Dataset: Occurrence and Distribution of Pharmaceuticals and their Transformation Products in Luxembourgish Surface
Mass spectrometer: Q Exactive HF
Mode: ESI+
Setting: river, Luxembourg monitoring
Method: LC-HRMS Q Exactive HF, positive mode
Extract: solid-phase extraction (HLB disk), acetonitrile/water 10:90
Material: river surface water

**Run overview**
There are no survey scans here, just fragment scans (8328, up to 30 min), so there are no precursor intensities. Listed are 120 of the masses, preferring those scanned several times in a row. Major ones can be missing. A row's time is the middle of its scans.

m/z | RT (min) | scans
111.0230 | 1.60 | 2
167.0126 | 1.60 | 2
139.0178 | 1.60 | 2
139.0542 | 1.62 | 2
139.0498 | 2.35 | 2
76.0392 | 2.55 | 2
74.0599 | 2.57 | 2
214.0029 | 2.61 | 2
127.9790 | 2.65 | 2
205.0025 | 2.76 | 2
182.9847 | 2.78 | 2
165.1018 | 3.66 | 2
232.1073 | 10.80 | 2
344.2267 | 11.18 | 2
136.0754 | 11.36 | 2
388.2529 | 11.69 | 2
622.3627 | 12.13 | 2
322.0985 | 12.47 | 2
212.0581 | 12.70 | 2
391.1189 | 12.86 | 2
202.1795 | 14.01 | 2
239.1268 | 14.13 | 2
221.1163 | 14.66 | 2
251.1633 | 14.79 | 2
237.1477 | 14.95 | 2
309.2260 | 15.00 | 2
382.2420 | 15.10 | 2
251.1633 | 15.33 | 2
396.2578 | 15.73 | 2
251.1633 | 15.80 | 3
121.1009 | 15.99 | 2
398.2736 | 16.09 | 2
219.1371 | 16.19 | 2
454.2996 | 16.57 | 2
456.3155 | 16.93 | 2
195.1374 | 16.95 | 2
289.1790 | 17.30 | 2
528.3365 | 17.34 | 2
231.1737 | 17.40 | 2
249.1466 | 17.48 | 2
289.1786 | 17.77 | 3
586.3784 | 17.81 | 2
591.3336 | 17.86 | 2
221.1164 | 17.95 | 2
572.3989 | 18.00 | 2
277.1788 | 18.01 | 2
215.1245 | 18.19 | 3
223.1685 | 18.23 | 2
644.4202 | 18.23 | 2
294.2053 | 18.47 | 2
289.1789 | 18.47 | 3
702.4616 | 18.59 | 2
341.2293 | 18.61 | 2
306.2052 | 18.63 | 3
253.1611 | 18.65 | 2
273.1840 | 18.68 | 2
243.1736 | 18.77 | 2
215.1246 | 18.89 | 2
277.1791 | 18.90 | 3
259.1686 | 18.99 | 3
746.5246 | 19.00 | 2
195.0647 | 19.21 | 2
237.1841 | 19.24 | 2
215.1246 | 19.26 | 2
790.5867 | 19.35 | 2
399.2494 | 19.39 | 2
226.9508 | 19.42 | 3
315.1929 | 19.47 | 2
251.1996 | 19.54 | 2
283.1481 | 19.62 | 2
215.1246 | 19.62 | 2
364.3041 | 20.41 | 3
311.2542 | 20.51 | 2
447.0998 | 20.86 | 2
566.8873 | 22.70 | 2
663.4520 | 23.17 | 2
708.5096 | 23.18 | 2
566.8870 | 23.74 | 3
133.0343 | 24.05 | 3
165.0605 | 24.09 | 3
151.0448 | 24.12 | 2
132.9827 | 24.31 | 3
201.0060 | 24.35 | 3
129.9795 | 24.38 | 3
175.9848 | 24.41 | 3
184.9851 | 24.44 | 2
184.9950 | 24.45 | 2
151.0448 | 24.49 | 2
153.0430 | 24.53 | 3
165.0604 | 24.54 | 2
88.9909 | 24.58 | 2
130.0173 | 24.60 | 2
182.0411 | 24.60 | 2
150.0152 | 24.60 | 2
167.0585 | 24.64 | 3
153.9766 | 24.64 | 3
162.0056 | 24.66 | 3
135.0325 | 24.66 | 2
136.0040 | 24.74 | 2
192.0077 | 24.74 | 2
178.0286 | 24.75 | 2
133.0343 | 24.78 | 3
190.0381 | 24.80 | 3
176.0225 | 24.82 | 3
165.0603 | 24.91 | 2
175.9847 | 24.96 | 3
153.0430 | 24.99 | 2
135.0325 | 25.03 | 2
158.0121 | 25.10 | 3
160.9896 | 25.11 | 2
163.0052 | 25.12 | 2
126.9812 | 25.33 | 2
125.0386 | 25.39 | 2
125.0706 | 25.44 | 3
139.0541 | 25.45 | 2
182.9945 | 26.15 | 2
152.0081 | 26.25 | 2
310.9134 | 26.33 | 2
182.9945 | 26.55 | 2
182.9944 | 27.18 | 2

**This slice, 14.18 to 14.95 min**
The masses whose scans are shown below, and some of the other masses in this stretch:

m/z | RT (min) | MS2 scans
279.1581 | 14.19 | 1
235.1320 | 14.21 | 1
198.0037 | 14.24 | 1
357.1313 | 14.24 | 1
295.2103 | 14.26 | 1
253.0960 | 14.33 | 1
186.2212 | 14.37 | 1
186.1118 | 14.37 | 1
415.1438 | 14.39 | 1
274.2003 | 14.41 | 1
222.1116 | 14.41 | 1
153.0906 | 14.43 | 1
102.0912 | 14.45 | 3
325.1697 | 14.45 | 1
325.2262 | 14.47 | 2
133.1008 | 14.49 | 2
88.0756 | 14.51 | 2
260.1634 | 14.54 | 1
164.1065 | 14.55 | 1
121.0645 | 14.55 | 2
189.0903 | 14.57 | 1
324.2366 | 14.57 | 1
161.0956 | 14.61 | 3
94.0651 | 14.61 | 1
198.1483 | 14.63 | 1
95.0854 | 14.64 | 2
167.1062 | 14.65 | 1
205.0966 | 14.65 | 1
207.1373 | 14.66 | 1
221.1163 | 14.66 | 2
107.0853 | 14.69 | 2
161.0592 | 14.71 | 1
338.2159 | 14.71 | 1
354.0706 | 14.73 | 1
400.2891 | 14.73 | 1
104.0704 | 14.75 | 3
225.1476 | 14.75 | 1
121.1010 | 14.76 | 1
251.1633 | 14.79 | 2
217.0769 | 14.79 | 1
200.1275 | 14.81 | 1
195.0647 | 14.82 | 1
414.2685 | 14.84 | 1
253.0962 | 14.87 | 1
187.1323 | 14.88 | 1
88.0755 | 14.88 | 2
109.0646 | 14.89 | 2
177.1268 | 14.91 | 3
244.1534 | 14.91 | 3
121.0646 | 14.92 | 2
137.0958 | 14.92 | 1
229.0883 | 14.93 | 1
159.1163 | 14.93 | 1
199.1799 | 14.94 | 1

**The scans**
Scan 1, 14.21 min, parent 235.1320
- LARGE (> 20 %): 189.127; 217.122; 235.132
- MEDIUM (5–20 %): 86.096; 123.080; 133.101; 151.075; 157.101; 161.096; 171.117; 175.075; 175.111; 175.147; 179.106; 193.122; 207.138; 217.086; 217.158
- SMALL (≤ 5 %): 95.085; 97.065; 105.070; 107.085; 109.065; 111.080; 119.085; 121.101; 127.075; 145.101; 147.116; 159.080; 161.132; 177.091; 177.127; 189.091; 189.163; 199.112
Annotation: Mass differences fit H2O to 217.122, CO to 207.138, CH2O2 to 189.127, C2H4O2 to 175.111. Small ions: 171.117 C13H15+, 161.132 C12H17+, 157.101 C12H13+, 147.116 C11H15+, 145.101 C11H13+, 133.101 C10H13+, 127.075 C7H11O2+, 123.080 C8H11O+, 121.101 C9H13+, 119.085 C9H11+, 111.080 C7H11O+, 109.065 C7H9O+, 107.085 C8H11+, 105.070 C8H9+, 97.065 C6H9O+, 95.085 C7H11+, 86.096 C5H12N+. No confident formula. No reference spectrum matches.

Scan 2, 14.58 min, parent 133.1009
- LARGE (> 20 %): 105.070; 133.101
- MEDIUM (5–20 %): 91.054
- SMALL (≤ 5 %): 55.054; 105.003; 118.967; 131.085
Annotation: The ion is C10H13+.
Fragment ions: 133.101 C10H13+ (precursor); 105.070 C8H9+ loss of C2H4; 91.054 C7H7+ loss of C3H6

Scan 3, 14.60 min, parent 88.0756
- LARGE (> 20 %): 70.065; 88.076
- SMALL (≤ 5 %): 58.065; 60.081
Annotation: Likely formula C4H9NO ([M+H]+, ion C4H10NO+).
Candidates for C4H9NO [M+H]+, with the chance of each: 2-(1-Aziridinyl)ethanol, OCCN1CC1: 0.18; (1-methylaziridin-2-yl)methanol, CN1CC1CO: 0.09; 2-(methylamino)prop-2-en-1-ol, C=C(CO)NC: 0.07; not listed: 0.66
Fragment ions: 88.076 C4H10NO+ (precursor); 70.065 C4H8N+ loss of H2O; 60.081 C3H10N+ loss of CO; 58.065 C3H8N+ loss of CH2O

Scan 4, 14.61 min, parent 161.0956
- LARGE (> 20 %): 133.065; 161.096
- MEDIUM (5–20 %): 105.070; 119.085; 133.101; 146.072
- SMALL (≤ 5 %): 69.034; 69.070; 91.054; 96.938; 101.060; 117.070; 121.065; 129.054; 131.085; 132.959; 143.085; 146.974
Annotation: The ion is C11H13O+.
Fragment ions: 161.096 C11H13O+ (precursor); 146.072 C10H10O+•; 143.085 C11H11+ loss of H2O; 133.101 C10H13+ loss of CO; 133.065 C9H9O+ loss of C2H4; 121.065 C8H9O+ loss of C3H4; 119.085 C9H11+ loss of C2H2O; 105.070 C8H9+ loss of C3H4O; 91.054 C7H7+ loss of C4H6O

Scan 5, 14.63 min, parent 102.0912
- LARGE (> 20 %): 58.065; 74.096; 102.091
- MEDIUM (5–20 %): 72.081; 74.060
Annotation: The ion is C5H12NO+.
Fragment ions: 102.091 C5H12NO+ (precursor); 74.096 C4H12N+ loss of CO; 74.060 C3H8NO+ loss of C2H4; 72.081 C4H10N+ loss of CH2O; 58.065 C3H8N+ loss of C2H4O

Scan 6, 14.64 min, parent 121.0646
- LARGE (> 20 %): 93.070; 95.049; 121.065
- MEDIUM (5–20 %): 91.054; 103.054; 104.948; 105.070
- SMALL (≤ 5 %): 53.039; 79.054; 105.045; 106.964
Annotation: The ion is C8H9O+.
Fragment ions: 121.065 C8H9O+ (precursor); 103.054 C8H7+ loss of H2O; 95.049 C6H7O+ loss of C2H2; 93.070 C7H9+ loss of CO; 91.054 C7H7+ loss of CH2O; 79.054 C6H7+ loss of C2H2O; 53.039 C4H5+ loss of C4H4O

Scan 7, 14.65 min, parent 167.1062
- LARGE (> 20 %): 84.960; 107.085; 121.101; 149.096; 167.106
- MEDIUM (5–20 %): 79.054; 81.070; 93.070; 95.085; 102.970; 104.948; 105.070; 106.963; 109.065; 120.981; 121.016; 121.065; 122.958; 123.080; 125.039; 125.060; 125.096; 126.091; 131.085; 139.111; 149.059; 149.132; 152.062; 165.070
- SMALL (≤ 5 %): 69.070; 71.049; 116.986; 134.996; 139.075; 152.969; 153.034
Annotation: The ion is C10H15O2+.
Fragment ions: 167.106 C10H15O2+ (precursor); 149.096 C10H13O+ loss of H2O; 139.111 C9H15O+ loss of CO; 139.075 C8H11O2+ loss of C2H4; 131.085 C10H11+ loss of 2 H2O; 125.096 C8H13O+ loss of C2H2O; 125.060 C7H9O2+ loss of C3H6; 123.080 C8H11O+ loss of C2H4O; 121.101 C9H13+ loss of CH2O2; 121.065 C8H9O+ loss of C2H6O; 109.065 C7H9O+ loss of C3H6O; 107.085 C8H11+ loss of C2H4O2; 105.070 C8H9+ loss of C2H6O2; 95.085 C7H11+ loss of C3H4O2; 93.070 C7H9+ loss of C3H6O2; 81.070 C6H9+ loss of C4H6O2; 79.054 C6H7+ loss of C4H8O2; 71.049 C4H7O+ loss of C6H8O; 69.070 C5H9+ loss of C5H6O2

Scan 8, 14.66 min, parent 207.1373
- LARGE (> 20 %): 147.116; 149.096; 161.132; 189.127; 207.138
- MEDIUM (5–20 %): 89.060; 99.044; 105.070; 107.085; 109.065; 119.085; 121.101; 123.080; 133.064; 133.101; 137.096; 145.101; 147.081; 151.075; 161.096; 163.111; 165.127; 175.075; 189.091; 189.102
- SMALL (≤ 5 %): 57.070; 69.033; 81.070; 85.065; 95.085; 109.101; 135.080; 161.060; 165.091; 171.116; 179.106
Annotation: The ion is C13H19O2+.
Candidates for C13H18O2 [M+H]+, with the chance of each: 3,5,5-trimethyl-4-[(E)-3-oxobut-1-enyl]cyclohex-3-en-1-one, CC(=O)C=CC1=C(C)CC(=O)CC1(C)C: 0.06; 4-Oxo-b-ionone, CC(=O)C=CC1=C(C)C(=O)CCC1(C)C: 0.04; not listed: 0.90
Fragment ions: 207.138 C13H19O2+ (precursor); 189.127 C13H17O+ loss of H2O; 179.106 C11H15O2+ loss of C2H4; 171.116 C13H15+ loss of 2 H2O; 165.127 C11H17O+ loss of C2H2O; 165.091 C10H13O2+ loss of C3H6; 163.111 C11H15O+ loss of C2H4O; 161.132 C12H17+ loss of CH2O2; 161.096 C11H13O+ loss of C2H6O; 151.075 C9H11O2+ loss of C4H8; 149.096 C10H13O+ loss of C3H6O; 147.116 C11H15+ loss of C2H4O2; 147.081 C10H11O+ loss of C3H8O; 145.101 C11H13+ loss of C2H6O2; 137.096 C9H13O+ loss of C4H6O; 135.080 C9H11O+ loss of C4H8O; 133.101 C10H13+ loss of C3H6O2; 133.064 C9H9O+ loss of C4H10O; 123.080 C8H11O+ loss of C5H8O; 121.101 C9H13+ loss of C4H6O2; 119.085 C9H11+ loss of C4H8O2; 109.101 C8H13+ loss of C5H6O2; 109.065 C7H9O+ loss of C6H10O; 107.085 C8H11+; 105.070 C8H9+; 99.044 C5H7O2+; 95.085 C7H11+; 85.065 C5H9O+; 81.070 C6H9+; 69.033 C4H5O+; 57.070 C4H9+

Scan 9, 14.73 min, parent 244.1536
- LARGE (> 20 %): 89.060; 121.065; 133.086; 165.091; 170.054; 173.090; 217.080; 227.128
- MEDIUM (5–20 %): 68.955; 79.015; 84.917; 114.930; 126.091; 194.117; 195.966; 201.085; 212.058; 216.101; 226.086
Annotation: Likely formula C12H18O4 ([M+NH4]+, ion C12H22NO4+).
Candidates for C12H18O4 [M+NH4]+, with the chance of each: 2-[2-(2-phenoxyethoxy)ethoxy]ethanol, OCCOCCOCCOc1ccccc1: 0.62; not listed: 0.38
Fragment ions: 227.128 C12H19O4+ loss of NH3; 194.117 C11H16NO2+; 165.091 C10H13O2+; 133.086 C6H13O3+; 121.065 C8H9O+; 89.060 C4H9O2+

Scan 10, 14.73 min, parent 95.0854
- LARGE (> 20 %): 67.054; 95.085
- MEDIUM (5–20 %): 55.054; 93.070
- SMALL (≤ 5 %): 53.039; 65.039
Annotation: The ion is C7H11+. Possibly formed in the source.
Fragment ions: 95.085 C7H11+ (precursor); 67.054 C5H7+ loss of C2H4; 65.039 C5H5+ loss of C2H6; 55.054 C4H7+ loss of C3H4; 53.039 C4H5+ loss of C3H6

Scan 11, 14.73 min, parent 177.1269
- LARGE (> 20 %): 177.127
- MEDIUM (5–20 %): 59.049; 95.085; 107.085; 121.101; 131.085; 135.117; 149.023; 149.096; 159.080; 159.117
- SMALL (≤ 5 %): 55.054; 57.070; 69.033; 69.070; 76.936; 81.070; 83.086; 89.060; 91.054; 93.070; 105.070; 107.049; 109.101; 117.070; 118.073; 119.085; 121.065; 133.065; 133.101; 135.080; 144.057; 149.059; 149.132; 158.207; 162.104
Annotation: The ion is C12H17O+.
Fragment ions: 177.127 C12H17O+ (precursor); 162.104 C11H14O+•; 159.117 C12H15+ loss of H2O; 149.132 C11H17+ loss of CO; 149.096 C10H13O+ loss of C2H4; 135.117 C10H15+ loss of C2H2O; 135.080 C9H11O+ loss of C3H6; 133.101 C10H13+ loss of C2H4O; 133.065 C9H9O+ loss of C3H8; 131.085 C10H11+ loss of C2H6O; 121.101 C9H13+ loss of C3H4O; 121.065 C8H9O+ loss of C4H8; 119.085 C9H11+ loss of C3H6O; 117.070 C9H9+ loss of C3H8O; 109.101 C8H13+ loss of C4H4O; 107.085 C8H11+ loss of C4H6O; 107.049 C7H7O+ loss of C5H10; 105.070 C8H9+ loss of C4H8O; 95.085 C7H11+ loss of C5H6O; 93.070 C7H9+ loss of C5H8O; 91.054 C7H7+ loss of C5H10O; 83.086 C6H11+ loss of C6H6O; 81.070 C6H9+ loss of C6H8O; 69.070 C5H9+; 69.033 C4H5O+; 59.049 C3H7O+; 57.070 C4H9+; 55.054 C4H7+

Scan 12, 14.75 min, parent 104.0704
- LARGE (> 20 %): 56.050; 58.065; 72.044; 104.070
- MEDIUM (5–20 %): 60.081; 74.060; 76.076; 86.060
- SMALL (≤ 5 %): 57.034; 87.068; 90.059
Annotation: The ion is C4H10NO2+.
Fragment ions: 104.070 C4H10NO2+ (precursor); 86.060 C4H8NO+ loss of H2O; 76.076 C3H10NO+ loss of CO; 74.060 C3H8NO+ loss of CH2O; 72.044 C3H6NO+ loss of CH4O; 60.081 C3H10N+ loss of CO2; 58.065 C3H8N+ loss of CH2O2; 56.050 C3H6N+ loss of CH4O2

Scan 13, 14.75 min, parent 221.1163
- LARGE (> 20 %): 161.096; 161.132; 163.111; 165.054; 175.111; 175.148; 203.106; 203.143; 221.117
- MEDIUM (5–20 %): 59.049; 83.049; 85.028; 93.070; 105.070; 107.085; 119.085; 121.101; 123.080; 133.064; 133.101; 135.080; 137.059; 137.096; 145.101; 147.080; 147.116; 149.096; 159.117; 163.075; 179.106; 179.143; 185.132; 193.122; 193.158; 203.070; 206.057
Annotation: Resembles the [M+H]+ spectrum of Eremofortin B (CC(C)=C1CC2(C)C(=CC1=O)C1OC1C(O)C2C, m/z 249.1485); the precursor differs by -C2H4. Ion C13H17O3+, neutral C13H16O3. Treat the relationship as a lead only.
Fragment ions: 221.117 C13H17O3+ (precursor); 203.106 C13H15O2+ loss of H2O; 193.122 C12H17O2+ loss of CO; 179.106 C11H15O2+ loss of C2H2O; 175.111 C12H15O+ loss of CH2O2; 165.054 C9H9O3+ loss of C4H8; 163.111 C11H15O+ loss of C2H2O2; 163.075 C10H11O2+ loss of C3H6O; 161.096 C11H13O+ loss of C2H4O2; 159.117 C12H15+ loss of CH2O3; 149.096 C10H13O+ loss of C3H4O2; 147.116 C11H15+ loss of C2H2O3; 147.080 C10H11O+ loss of C3H6O2; 145.101 C11H13+ loss of C2H4O3; 137.096 C9H13O+ loss of C4H4O2; 137.059 C8H9O2+ loss of C5H8O; 135.080 C9H11O+ loss of C4H6O2; 133.101 C10H13+ loss of C3H4O3; 133.064 C9H9O+ loss of C4H8O2; 123.080 C8H11O+ loss of C5H6O2; 121.101 C9H13+; 119.085 C9H11+; 107.085 C8H11+; 105.070 C8H9+; 93.070 C7H9+

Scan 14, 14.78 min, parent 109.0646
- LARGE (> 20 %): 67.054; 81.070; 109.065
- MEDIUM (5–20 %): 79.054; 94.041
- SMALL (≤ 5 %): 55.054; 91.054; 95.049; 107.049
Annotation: The ion is C7H9O+.
Fragment ions: 109.065 C7H9O+ (precursor); 95.049 C6H7O+ loss of CH2; 94.041 C6H6O+•; 91.054 C7H7+ loss of H2O; 81.070 C6H9+ loss of CO; 79.054 C6H7+ loss of CH2O; 67.054 C5H7+ loss of C2H2O; 55.054 C4H7+ loss of C3H2O

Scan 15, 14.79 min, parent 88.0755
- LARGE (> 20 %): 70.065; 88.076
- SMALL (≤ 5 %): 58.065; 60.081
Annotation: Likely formula C4H9NO ([M+H]+, ion C4H10NO+).
Candidates for C4H9NO [M+H]+, with the chance of each: 2-(1-Aziridinyl)ethanol, OCCN1CC1: 0.35; (1-methylaziridin-2-yl)methanol, CN1CC1CO: 0.09; 3-aminobut-3-en-2-ol, C=C(N)C(C)O: 0.07; not listed: 0.49
Fragment ions: 88.076 C4H10NO+ (precursor); 70.065 C4H8N+ loss of H2O; 60.081 C3H10N+ loss of CO; 58.065 C3H8N+ loss of CH2O

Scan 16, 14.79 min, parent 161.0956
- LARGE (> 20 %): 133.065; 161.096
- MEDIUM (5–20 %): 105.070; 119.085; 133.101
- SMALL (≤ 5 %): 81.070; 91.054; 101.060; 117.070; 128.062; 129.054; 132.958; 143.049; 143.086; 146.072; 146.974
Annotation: The ion is C11H13O+.
Fragment ions: 161.096 C11H13O+ (precursor); 143.086 C11H11+ loss of H2O; 133.101 C10H13+ loss of CO; 133.065 C9H9O+ loss of C2H4; 119.085 C9H11+ loss of C2H2O; 117.070 C9H9+ loss of C2H4O; 105.070 C8H9+ loss of C3H4O; 91.054 C7H7+ loss of C4H6O

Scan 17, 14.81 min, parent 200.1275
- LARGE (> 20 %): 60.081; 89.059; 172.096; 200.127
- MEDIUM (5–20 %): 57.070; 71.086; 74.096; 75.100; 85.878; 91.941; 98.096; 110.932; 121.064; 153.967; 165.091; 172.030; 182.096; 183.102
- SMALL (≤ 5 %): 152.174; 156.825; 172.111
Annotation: The ion is C10H18NO3+.
Fragment ions: 200.127 C10H18NO3+ (precursor); 183.102 C10H15O3+ loss of NH3; 172.096 C8H14NO3+ loss of C2H4; 165.091 C10H13O2+ loss of H2O + NH3; 121.064 C8H9O+; 89.059 C4H9O2+; 71.086 C5H11+; 57.070 C4H9+

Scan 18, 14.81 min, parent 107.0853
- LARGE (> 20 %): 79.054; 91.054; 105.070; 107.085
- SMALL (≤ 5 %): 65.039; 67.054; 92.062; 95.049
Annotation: The ion is C8H11+.
Fragment ions: 107.085 C8H11+ (precursor); 91.054 C7H7+ loss of CH4; 79.054 C6H7+ loss of C2H4; 65.039 C5H5+ loss of C3H6

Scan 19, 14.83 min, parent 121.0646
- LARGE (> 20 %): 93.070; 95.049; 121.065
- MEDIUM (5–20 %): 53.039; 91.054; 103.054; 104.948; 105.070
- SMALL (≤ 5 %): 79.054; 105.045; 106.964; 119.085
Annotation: The ion is C8H9O+.
Fragment ions: 121.065 C8H9O+ (precursor); 103.054 C8H7+ loss of H2O; 95.049 C6H7O+ loss of C2H2; 93.070 C7H9+ loss of CO; 91.054 C7H7+ loss of CH2O; 79.054 C6H7+ loss of C2H2O; 53.039 C4H5+ loss of C4H4O

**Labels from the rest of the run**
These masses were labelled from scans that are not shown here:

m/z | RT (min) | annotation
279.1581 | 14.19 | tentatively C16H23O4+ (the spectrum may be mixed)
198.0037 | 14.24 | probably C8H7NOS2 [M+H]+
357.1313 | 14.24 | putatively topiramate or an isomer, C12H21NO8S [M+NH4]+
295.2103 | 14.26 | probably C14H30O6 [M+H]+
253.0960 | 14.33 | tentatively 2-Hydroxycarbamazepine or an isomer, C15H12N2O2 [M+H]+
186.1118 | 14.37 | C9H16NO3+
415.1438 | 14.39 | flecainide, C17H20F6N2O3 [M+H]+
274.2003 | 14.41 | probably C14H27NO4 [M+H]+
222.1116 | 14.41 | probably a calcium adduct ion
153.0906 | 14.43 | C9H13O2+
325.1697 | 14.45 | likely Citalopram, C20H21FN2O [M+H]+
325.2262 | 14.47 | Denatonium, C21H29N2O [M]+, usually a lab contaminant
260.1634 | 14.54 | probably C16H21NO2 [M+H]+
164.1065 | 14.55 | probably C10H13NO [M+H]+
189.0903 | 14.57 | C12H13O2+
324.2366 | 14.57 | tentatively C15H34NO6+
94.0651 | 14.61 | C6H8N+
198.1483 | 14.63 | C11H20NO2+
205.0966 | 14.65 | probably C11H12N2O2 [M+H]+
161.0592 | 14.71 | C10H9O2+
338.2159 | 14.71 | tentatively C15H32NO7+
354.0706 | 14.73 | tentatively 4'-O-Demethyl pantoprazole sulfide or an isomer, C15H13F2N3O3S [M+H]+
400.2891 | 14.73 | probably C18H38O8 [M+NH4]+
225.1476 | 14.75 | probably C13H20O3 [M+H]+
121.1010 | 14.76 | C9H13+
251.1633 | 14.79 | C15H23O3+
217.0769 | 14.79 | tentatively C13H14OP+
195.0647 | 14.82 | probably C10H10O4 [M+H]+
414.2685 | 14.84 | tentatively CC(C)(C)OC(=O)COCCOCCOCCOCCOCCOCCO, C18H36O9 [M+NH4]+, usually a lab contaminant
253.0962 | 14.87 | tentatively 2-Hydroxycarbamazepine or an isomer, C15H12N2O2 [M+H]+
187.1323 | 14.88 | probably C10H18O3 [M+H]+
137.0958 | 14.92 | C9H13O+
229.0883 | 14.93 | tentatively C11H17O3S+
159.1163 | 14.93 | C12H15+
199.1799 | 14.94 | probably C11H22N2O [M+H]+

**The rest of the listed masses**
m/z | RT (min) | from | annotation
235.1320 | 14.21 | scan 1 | unknown
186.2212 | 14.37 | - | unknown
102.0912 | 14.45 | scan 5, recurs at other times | C5H12NO+ (perhaps background, or a peak's tail)
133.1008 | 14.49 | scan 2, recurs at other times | C10H13+ (perhaps background, or a peak's tail)
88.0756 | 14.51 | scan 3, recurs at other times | probably C4H9NO [M+H]+ (perhaps background, or a peak's tail)
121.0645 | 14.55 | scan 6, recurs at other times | C8H9O+ (perhaps background, or a peak's tail)
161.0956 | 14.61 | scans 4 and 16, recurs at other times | C11H13O+ (perhaps background, or a peak's tail)
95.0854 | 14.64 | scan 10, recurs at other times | C7H11+ (perhaps background, or a peak's tail)
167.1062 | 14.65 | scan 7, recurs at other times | C10H15O2+ (perhaps background, or a peak's tail)
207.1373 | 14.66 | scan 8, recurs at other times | C13H19O2+ (perhaps background, or a peak's tail)
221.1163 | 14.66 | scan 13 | probably C13H16O3 [M+H]+
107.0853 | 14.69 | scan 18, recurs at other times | C8H11+ (perhaps background, or a peak's tail)
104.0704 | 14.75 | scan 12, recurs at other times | C4H10NO2+ (perhaps background, or a peak's tail)
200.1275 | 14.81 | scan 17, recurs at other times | C10H18NO3+ (perhaps background, or a peak's tail)
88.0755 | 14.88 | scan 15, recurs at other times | probably C4H9NO [M+H]+ (perhaps background, or a peak's tail)
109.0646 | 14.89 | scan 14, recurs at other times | C7H9O+ (perhaps background, or a peak's tail)
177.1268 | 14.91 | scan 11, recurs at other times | C12H17O+ (perhaps background, or a peak's tail)
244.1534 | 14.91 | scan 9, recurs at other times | probably C12H18O4 [M+NH4]+ (perhaps background, or a peak's tail)
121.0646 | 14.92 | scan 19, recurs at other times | C8H9O+ (perhaps background, or a peak's tail)